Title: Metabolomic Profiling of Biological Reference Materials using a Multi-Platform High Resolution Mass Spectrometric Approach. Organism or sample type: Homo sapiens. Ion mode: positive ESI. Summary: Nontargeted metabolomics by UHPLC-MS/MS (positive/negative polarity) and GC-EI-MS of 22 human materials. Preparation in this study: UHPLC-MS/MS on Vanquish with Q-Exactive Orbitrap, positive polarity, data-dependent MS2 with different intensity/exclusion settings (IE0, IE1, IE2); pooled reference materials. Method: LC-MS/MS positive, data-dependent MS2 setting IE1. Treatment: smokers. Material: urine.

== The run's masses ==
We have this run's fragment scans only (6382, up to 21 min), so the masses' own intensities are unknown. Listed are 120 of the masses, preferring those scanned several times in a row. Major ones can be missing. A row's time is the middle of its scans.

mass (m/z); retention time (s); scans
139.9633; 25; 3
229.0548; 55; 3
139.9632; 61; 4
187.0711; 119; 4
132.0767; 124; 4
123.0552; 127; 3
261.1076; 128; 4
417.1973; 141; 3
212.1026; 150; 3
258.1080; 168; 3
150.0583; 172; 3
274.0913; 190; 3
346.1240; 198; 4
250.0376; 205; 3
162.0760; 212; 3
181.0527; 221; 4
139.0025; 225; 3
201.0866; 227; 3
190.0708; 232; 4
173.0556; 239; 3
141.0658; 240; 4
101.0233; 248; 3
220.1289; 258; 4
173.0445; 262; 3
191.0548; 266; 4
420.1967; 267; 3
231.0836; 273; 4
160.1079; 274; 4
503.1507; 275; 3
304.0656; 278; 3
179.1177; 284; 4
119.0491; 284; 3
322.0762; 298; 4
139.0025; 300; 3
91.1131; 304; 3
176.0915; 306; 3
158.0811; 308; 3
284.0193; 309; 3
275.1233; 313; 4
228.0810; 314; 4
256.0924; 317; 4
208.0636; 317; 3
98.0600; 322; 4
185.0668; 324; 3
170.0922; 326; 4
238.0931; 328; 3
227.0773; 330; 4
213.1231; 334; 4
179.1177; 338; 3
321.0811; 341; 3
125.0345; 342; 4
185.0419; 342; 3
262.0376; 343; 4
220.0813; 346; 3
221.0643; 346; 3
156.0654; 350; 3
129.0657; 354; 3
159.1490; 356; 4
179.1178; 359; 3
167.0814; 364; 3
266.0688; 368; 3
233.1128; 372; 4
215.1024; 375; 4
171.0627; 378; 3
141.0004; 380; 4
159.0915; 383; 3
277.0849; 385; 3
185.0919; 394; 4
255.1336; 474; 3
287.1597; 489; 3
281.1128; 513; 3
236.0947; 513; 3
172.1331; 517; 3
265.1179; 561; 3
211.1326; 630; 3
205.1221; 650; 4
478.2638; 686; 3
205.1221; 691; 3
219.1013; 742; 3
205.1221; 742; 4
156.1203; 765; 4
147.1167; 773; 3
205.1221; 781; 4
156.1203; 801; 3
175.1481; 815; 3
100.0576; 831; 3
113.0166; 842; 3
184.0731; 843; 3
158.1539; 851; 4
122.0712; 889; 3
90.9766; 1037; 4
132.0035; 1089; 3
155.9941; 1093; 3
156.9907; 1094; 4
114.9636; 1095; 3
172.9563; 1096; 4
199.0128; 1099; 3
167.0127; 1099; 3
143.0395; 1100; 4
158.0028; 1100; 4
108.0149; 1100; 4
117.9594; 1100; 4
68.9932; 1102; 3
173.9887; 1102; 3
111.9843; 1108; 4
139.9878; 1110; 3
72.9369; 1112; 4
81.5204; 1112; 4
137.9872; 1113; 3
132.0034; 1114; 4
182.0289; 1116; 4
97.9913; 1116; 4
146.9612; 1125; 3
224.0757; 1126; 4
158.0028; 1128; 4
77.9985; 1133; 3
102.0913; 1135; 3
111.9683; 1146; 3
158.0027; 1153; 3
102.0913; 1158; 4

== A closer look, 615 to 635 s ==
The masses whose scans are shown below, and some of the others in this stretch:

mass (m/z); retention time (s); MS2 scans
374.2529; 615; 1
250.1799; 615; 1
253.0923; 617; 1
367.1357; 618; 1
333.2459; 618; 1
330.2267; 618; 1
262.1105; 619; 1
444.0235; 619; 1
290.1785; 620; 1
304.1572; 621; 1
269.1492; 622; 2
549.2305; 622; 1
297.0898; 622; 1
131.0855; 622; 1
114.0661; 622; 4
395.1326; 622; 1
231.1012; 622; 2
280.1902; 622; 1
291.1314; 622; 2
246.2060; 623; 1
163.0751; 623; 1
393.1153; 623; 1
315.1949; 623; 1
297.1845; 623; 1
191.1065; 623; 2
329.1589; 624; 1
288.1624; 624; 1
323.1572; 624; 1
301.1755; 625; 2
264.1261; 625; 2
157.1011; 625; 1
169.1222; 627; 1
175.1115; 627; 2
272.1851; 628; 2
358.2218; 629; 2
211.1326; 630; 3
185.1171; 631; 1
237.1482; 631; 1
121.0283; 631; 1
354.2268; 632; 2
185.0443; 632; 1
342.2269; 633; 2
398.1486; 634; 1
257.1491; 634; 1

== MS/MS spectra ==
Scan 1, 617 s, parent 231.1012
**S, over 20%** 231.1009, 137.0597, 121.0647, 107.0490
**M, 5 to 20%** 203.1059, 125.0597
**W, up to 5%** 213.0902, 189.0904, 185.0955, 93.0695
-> Level 3: C14H14O3 | [M+H]+ | Dihydroresveratrol or isomer | C(Cc1ccc(O)cc1)c1cc(O)cc(O)c1.
Peak formulas, by exact mass:
- m/z 231.1009 C14H15O3+ precursor
- m/z 213.0902 C14H13O2+ loss of H2O
- m/z 137.0597 C8H9O2+ loss of C6H6O
- m/z 125.0597 C7H9O2+
- m/z 121.0647 C8H9O+
- m/z 107.0490 C7H7O+

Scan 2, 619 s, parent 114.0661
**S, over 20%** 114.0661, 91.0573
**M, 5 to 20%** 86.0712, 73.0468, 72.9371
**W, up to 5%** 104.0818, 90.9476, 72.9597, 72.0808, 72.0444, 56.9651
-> Best ion formula, uncertain: C4H8N3O+. The call may need more than this one scan.

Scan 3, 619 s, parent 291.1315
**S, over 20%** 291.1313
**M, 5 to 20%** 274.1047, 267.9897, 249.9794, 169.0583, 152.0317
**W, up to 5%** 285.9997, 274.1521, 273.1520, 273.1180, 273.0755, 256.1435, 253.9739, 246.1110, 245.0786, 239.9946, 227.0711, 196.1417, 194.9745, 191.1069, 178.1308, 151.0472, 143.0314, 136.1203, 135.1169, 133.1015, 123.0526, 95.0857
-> C13H20N2NaO4+; most likely C13H20N2O4 as [M+Na]+. No structure assigned. Class: Carboxylic acids and derivatives. A better scan would help confirm this.
Peak formulas, by exact mass:
- m/z 291.1313 C13H20N2NaO4+ precursor
- m/z 274.1047 C13H17NNaO4+ loss of NH3
- m/z 245.0786 C12H14NaO4+ loss of CH6N2
- m/z 191.1069 C12H15O2+
- m/z 169.0583 C5H10N2NaO3+
- m/z 152.0317 C5H7NNaO3+
- m/z 151.0472 C5H8N2NaO2+
- m/z 143.0314 C4H8NaO4+
- m/z 135.1169 C10H15+
- m/z 133.1015 C10H13+
- m/z 123.0526 C4H8N2NaO+
- m/z 95.0857 C7H11+

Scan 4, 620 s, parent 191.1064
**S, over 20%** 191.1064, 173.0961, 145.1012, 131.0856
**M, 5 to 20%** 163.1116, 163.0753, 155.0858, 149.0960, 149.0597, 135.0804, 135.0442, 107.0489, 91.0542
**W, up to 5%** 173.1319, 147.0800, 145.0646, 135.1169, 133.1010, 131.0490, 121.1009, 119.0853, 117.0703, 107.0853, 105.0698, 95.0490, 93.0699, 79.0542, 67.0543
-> Composition C12H15O2+; not identified further.
Peak formulas, by exact mass:
- m/z 191.1064 C12H15O2+ precursor
- m/z 173.0961 C12H13O+ loss of H2O
- m/z 163.1116 C11H15O+ loss of CO
- m/z 163.0753 C10H11O2+ loss of C2H4
- m/z 155.0858 C12H11+ loss of 2 H2O
- m/z 149.0960 C10H13O+ loss of C2H2O
- m/z 149.0597 C9H9O2+ loss of C3H6
- m/z 147.0800 C10H11O+ loss of C2H4O
- m/z 145.1012 C11H13+ loss of CH2O2
- m/z 145.0646 C10H9O+ loss of C2H6O
- m/z 135.1169 C10H15+ loss of C2O2
- m/z 135.0804 C9H11O+ loss of C3H4O
- m/z 135.0442 C8H7O2+ loss of C4H8
- m/z 133.1010 C10H13+ loss of C2H2O2
- m/z 131.0856 C10H11+ loss of C2H4O2
- m/z 131.0490 C9H7O+ loss of C3H8O
- m/z 121.1009 C9H13+ loss of C3H2O2
- m/z 119.0853 C9H11+ loss of C3H4O2
- m/z 117.0703 C9H9+ loss of C3H6O2
- m/z 107.0853 C8H11+ loss of C4H4O2
- m/z 107.0489 C7H7O+ loss of C5H8O
- m/z 105.0698 C8H9+ loss of C4H6O2
- m/z 95.0490 C6H7O+ loss of C6H8O
- m/z 93.0699 C7H9+ loss of C5H6O2
- m/z 91.0542 C7H7+
- m/z 79.0542 C6H7+
- m/z 67.0543 C5H7+

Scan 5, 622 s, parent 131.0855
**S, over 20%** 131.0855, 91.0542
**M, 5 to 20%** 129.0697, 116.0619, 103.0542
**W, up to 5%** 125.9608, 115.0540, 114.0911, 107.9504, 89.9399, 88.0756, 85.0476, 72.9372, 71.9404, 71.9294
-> Composition C10H11+; not identified further.
Peak formulas, by exact mass:
- m/z 131.0855 C10H11+ precursor
- m/z 116.0619 C9H8+•
- m/z 115.0540 C9H7+ loss of CH4
- m/z 103.0542 C8H7+ loss of C2H4
- m/z 91.0542 C7H7+ loss of C3H4

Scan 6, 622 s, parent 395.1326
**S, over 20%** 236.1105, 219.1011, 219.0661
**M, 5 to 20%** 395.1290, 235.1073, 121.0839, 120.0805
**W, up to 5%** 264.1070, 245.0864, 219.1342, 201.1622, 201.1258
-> Precursor loses C6H8O6 to 219.1011. By mass alone: 120.0805 C8H10N+.

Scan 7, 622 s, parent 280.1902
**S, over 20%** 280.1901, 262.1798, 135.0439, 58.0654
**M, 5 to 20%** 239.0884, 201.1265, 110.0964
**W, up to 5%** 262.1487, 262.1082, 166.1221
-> [M+H]+ of C16H25NO3. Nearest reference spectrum Tramadol N-Oxide, COc1cccc(C2(O)CCCCC2C[N+](C)(C)[O-])c1; the fit is partial, so an isomer is as likely.
Peak formulas, by exact mass:
- m/z 280.1901 C16H26NO3+ precursor
- m/z 262.1798 C16H24NO2+ loss of H2O
- m/z 201.1265 C14H17O+
- m/z 135.0439 C8H7O2+
- m/z 110.0964 C7H12N+
- m/z 58.0654 C3H8N+

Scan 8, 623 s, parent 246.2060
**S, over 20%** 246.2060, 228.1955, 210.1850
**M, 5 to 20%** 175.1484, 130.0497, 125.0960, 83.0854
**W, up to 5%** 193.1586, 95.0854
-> C13H28NO3+; most likely C13H27NO3 as [M+H]+. No structure assigned.
Peak formulas, by exact mass:
- m/z 246.2060 C13H28NO3+ precursor
- m/z 228.1955 C13H26NO2+ loss of H2O
- m/z 210.1850 C13H24NO+ loss of 2 H2O
- m/z 175.1484 C13H19+
- m/z 125.0960 C8H13O+
- m/z 95.0854 C7H11+
- m/z 83.0854 C6H11+

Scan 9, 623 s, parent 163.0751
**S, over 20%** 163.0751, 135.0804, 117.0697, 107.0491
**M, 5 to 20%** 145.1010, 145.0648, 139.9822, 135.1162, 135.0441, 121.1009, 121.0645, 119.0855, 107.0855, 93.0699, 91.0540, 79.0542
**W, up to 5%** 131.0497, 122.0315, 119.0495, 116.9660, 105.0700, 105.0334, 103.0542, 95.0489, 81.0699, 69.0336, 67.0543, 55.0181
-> Composition C10H11O2+; not identified further.
Peak formulas, by exact mass:
- m/z 163.0751 C10H11O2+ precursor
- m/z 145.0648 C10H9O+ loss of H2O
- m/z 135.0804 C9H11O+ loss of CO
- m/z 135.0441 C8H7O2+ loss of C2H4
- m/z 131.0497 C9H7O+ loss of CH4O
- m/z 121.0645 C8H9O+ loss of C2H2O
- m/z 119.0855 C9H11+ loss of CO2
- m/z 119.0495 C8H7O+ loss of C2H4O
- m/z 117.0697 C9H9+ loss of CH2O2
- m/z 107.0855 C8H11+ loss of C2O2
- m/z 107.0491 C7H7O+ loss of C3H4O
- m/z 105.0700 C8H9+ loss of C2H2O2
- m/z 105.0334 C7H5O+ loss of C3H6O
- m/z 103.0542 C8H7+ loss of C2H4O2
- m/z 95.0489 C6H7O+ loss of C4H4O
- m/z 93.0699 C7H9+ loss of C3H2O2
- m/z 91.0540 C7H7+ loss of C3H4O2
- m/z 81.0699 C6H9+ loss of C4H2O2
- m/z 79.0542 C6H7+ loss of C4H4O2
- m/z 69.0336 C4H5O+ loss of C6H6O
- m/z 67.0543 C5H7+ loss of C5H4O2
- m/z 55.0181 C3H3O+

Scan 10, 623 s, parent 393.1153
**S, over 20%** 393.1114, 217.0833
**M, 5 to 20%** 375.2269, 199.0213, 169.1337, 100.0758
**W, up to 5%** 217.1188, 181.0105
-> C17H22NaO9+; most likely C17H22O9 as [M+Na]+. No structure assigned.
Peak formulas, by exact mass:
- m/z 393.1114 C17H22NaO9+ precursor
- m/z 217.0833 C11H14NaO3+
- m/z 199.0213 C6H8NaO6+

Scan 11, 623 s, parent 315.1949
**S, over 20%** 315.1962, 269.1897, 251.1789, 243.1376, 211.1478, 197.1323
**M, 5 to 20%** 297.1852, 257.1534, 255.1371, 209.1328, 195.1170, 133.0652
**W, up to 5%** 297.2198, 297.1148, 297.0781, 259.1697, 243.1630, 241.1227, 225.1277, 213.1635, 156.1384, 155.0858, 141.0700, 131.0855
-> Composition C20H27O3+; not identified further.
Peak formulas, by exact mass:
- m/z 315.1962 C20H27O3+ precursor
- m/z 297.1852 C20H25O2+ loss of H2O
- m/z 269.1897 C19H25O+ loss of CH2O2
- m/z 257.1534 C17H21O2+ loss of C3H6O
- m/z 255.1371 C17H19O2+ loss of C3H8O
- m/z 251.1789 C19H23+ loss of CH2O2 + H2O
- m/z 243.1376 C16H19O2+ loss of C4H8O
- m/z 241.1227 C16H17O2+ loss of C4H10O
- m/z 225.1277 C16H17O+ loss of C4H10O2
- m/z 213.1635 C16H21+
- m/z 211.1478 C16H19+
- m/z 209.1328 C16H17+
- m/z 197.1323 C15H17+
- m/z 195.1170 C15H15+
- m/z 141.0700 C11H9+
- m/z 133.0652 C9H9O+
- m/z 131.0855 C10H11+

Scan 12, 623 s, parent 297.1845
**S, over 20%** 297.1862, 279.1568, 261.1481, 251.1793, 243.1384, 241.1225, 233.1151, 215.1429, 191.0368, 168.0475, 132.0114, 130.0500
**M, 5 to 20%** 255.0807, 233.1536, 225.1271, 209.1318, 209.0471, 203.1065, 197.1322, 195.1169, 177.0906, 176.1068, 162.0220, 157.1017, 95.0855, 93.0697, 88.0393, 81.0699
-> Composition C20H25O2+; not identified further.
Peak formulas, by exact mass:
- m/z 297.1862 C20H25O2+ precursor
- m/z 251.1793 C19H23+ loss of CH2O2
- m/z 243.1384 C16H19O2+ loss of C4H6
- m/z 241.1225 C16H17O2+ loss of C4H8
- m/z 233.1536 C15H21O2+ loss of C5H4
- m/z 225.1271 C16H17O+ loss of C4H8O
- m/z 215.1429 C15H19O+ loss of C5H6O
- m/z 209.1318 C16H17+ loss of C4H8O2
- m/z 203.1065 C13H15O2+ loss of C7H10
- m/z 197.1322 C15H17+
- m/z 195.1169 C15H15+
- m/z 177.0906 C11H13O2+
- m/z 157.1017 C12H13+
- m/z 95.0855 C7H11+
- m/z 93.0697 C7H9+
- m/z 81.0699 C6H9+
Structure candidates, most likely first:
- C=C(C)c1ccc2c(c1)C=CC1C(C)(C(=O)O)CCCC21C as [M+H]+ (0.07)
- 15-Hydroxy-6-en-dehydroabietic acid, CC(C)(O)c1ccc2c(c1)C=CC1C(C)(C(=O)O)CCCC21C as [M+H-H2O]+ (0.05)
- not listed (0.88)

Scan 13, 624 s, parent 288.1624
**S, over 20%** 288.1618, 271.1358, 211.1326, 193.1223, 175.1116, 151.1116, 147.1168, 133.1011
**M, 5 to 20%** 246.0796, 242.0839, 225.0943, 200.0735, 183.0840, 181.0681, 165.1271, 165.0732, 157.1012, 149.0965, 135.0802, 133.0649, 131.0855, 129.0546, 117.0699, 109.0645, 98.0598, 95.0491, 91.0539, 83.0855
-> The ion is best explained as C14H26NO3S+.
Peak formulas, by exact mass:
- m/z 288.1618 C14H26NO3S+ precursor
- m/z 271.1358 C14H23O3S+ loss of NH3
- m/z 225.0943 C12H17O2S+
- m/z 211.1326 C12H19O3+ loss of C2H7NS
- m/z 200.0735 C9H14NO2S+ loss of C5H12O
- m/z 193.1223 C12H17O2+
- m/z 183.0840 C10H15OS+
- m/z 175.1116 C12H15O+
- m/z 165.1271 C11H17O+
- m/z 157.1012 C12H13+
- m/z 151.1116 C10H15O+
- m/z 149.0965 C10H13O+
- m/z 147.1168 C11H15+
- m/z 135.0802 C9H11O+
- m/z 133.1011 C10H13+
- m/z 133.0649 C9H9O+
- m/z 131.0855 C10H11+
- m/z 129.0546 C6H9O3+
- m/z 117.0699 C9H9+
- m/z 109.0645 C7H9O+
- m/z 98.0598 C5H8NO+
- m/z 95.0491 C6H7O+
- m/z 91.0539 C7H7+
- m/z 83.0855 C6H11+

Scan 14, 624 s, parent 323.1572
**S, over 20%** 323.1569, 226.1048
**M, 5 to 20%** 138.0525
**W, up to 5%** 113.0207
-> C14H24N2NaO5+; most likely C14H24N2O5 as [M+Na]+. No structure assigned. Class: Carboxylic acids and derivatives.
Peak formulas, by exact mass:
- m/z 323.1569 C14H24N2NaO5+ precursor
- m/z 226.1048 C9H17NNaO4+ loss of C5H7NO
- m/z 138.0525 C5H9NNaO2+

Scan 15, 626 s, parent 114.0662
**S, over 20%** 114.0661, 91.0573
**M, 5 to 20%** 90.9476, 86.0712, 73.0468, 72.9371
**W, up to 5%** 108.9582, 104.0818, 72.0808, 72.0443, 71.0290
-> Best ion formula, uncertain: C4H8N3O+. The call may need more than this one scan.

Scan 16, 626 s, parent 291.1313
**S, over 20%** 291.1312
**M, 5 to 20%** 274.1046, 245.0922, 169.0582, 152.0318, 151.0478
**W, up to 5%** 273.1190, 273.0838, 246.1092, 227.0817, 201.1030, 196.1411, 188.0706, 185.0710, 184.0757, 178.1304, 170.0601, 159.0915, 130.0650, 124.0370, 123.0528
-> C13H20N2NaO4+; most likely C13H20N2O4 as [M+Na]+. No structure assigned. Class: Carboxylic acids and derivatives.
Peak formulas, by exact mass:
- m/z 291.1312 C13H20N2NaO4+ precursor
- m/z 274.1046 C13H17NNaO4+ loss of NH3
- m/z 246.1092 C12H17NNaO3+ loss of CH3NO
- m/z 201.1030 C12H13N2O+
- m/z 188.0706 C11H10NO2+
- m/z 185.0710 C11H9N2O+
- m/z 184.0757 C12H10NO+
- m/z 169.0582 C5H10N2NaO3+
- m/z 159.0915 C10H11N2+
- m/z 152.0318 C5H7NNaO3+
- m/z 151.0478 C5H8N2NaO2+
- m/z 130.0650 C9H8N+
- m/z 124.0370 C4H7NNaO2+
- m/z 123.0528 C4H8N2NaO+

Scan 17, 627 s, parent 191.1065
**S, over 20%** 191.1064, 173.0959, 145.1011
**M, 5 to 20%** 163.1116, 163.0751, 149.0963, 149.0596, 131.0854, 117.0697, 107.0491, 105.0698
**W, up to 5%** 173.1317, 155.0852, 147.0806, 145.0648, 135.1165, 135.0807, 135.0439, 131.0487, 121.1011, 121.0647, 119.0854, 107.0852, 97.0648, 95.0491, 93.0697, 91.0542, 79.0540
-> Composition C12H15O2+; not identified further.
Peak formulas, by exact mass:
- m/z 191.1064 C12H15O2+ precursor
- m/z 173.0959 C12H13O+ loss of H2O
- m/z 163.1116 C11H15O+ loss of CO
- m/z 163.0751 C10H11O2+ loss of C2H4
- m/z 155.0852 C12H11+ loss of 2 H2O
- m/z 149.0963 C10H13O+ loss of C2H2O
- m/z 149.0596 C9H9O2+ loss of C3H6
- m/z 147.0806 C10H11O+ loss of C2H4O
- m/z 145.1011 C11H13+ loss of CH2O2
- m/z 145.0648 C10H9O+ loss of C2H6O
- m/z 135.1165 C10H15+ loss of C2O2
- m/z 135.0807 C9H11O+ loss of C3H4O
- m/z 135.0439 C8H7O2+ loss of C4H8
- m/z 131.0854 C10H11+ loss of C2H4O2
- m/z 131.0487 C9H7O+ loss of C3H8O
- m/z 121.1011 C9H13+ loss of C3H2O2
- m/z 121.0647 C8H9O+ loss of C4H6O
- m/z 119.0854 C9H11+ loss of C3H4O2
- m/z 117.0697 C9H9+ loss of C3H6O2
- m/z 107.0852 C8H11+ loss of C4H4O2
- m/z 107.0491 C7H7O+ loss of C5H8O
- m/z 105.0698 C8H9+ loss of C4H6O2
- m/z 97.0648 C6H9O+ loss of C6H6O
- m/z 95.0491 C6H7O+ loss of C6H8O
- m/z 93.0697 C7H9+ loss of C5H6O2
- m/z 91.0542 C7H7+
- m/z 79.0540 C6H7+

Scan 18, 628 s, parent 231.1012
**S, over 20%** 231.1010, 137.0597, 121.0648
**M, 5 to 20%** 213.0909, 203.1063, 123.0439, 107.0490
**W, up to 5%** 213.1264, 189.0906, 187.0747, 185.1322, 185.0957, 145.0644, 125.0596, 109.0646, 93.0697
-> Composition C14H15O3+; not identified further.
Peak formulas, by exact mass:
- m/z 231.1010 C14H15O3+ precursor
- m/z 213.0909 C14H13O2+ loss of H2O
- m/z 203.1063 C13H15O2+ loss of CO
- m/z 145.0644 C10H9O+ loss of C4H6O2
- m/z 137.0597 C8H9O2+ loss of C6H6O
- m/z 123.0439 C7H7O2+
- m/z 121.0648 C8H9O+
- m/z 107.0490 C7H7O+

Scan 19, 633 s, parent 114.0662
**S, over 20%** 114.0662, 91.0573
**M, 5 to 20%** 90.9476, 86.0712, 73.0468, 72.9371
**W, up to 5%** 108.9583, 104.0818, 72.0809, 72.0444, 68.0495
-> Best ion formula, uncertain: C4H8N3O+. The call may need more than this one scan.

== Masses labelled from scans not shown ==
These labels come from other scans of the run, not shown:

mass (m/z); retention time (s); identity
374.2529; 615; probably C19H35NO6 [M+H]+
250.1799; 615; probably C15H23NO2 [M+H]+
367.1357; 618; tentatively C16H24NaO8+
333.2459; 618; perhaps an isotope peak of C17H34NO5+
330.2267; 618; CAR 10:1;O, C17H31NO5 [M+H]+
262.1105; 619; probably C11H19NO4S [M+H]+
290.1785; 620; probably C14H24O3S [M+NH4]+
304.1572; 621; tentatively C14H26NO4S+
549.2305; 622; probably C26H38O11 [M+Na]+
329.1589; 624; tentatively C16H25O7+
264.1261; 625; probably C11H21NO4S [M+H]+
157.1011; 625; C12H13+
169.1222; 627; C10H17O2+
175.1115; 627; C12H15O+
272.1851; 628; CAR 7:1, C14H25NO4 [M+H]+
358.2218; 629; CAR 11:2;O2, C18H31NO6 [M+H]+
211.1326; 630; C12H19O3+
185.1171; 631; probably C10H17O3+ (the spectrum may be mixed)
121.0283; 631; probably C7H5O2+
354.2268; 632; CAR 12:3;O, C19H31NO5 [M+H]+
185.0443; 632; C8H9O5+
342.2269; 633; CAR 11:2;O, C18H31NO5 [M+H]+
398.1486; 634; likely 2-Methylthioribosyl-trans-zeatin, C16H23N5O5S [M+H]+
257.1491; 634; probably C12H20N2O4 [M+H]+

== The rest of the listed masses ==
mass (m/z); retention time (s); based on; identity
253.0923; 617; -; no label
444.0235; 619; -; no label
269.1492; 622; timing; probably [M+H]+ of the molecule that gives 291.1314 (C13H20N2O4)
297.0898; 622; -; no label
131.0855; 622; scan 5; C10H11+
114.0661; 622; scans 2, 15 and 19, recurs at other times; tentatively C4H8N3O+ (perhaps background, or a peak's tail)
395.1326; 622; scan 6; no label
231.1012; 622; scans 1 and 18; tentatively Dihydroresveratrol or an isomer, C14H14O3 [M+H]+
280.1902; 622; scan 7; tentatively Tramadol N-Oxide or an isomer, C16H25NO3 [M+H]+
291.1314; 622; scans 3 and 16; probably C13H20N2O4 [M+Na]+
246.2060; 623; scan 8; probably C13H27NO3 [M+H]+
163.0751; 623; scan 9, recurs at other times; C10H11O2+ (perhaps background, or a peak's tail)
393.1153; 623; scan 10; probably C17H22O9 [M+Na]+
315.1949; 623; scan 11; C20H27O3+
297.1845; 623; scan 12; C20H25O2+
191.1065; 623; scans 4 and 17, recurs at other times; C12H15O2+ (perhaps background, or a peak's tail)
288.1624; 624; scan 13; C14H26NO3S+
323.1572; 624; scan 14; probably C14H24N2O5 [M+Na]+
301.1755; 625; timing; probably [M+H]+ of the molecule that gives 323.1572 (C14H24N2O5)
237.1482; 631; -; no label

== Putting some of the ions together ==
- At 622 s, 2 masses probably come from one molecule, C13H20N2O4: 291.1314 [M+Na]+ and 269.1492 [M+H]+.
- At 624 s, 2 masses probably come from one molecule, C14H24N2O5: 323.1572 [M+Na]+ and 301.1755 [M+H]+.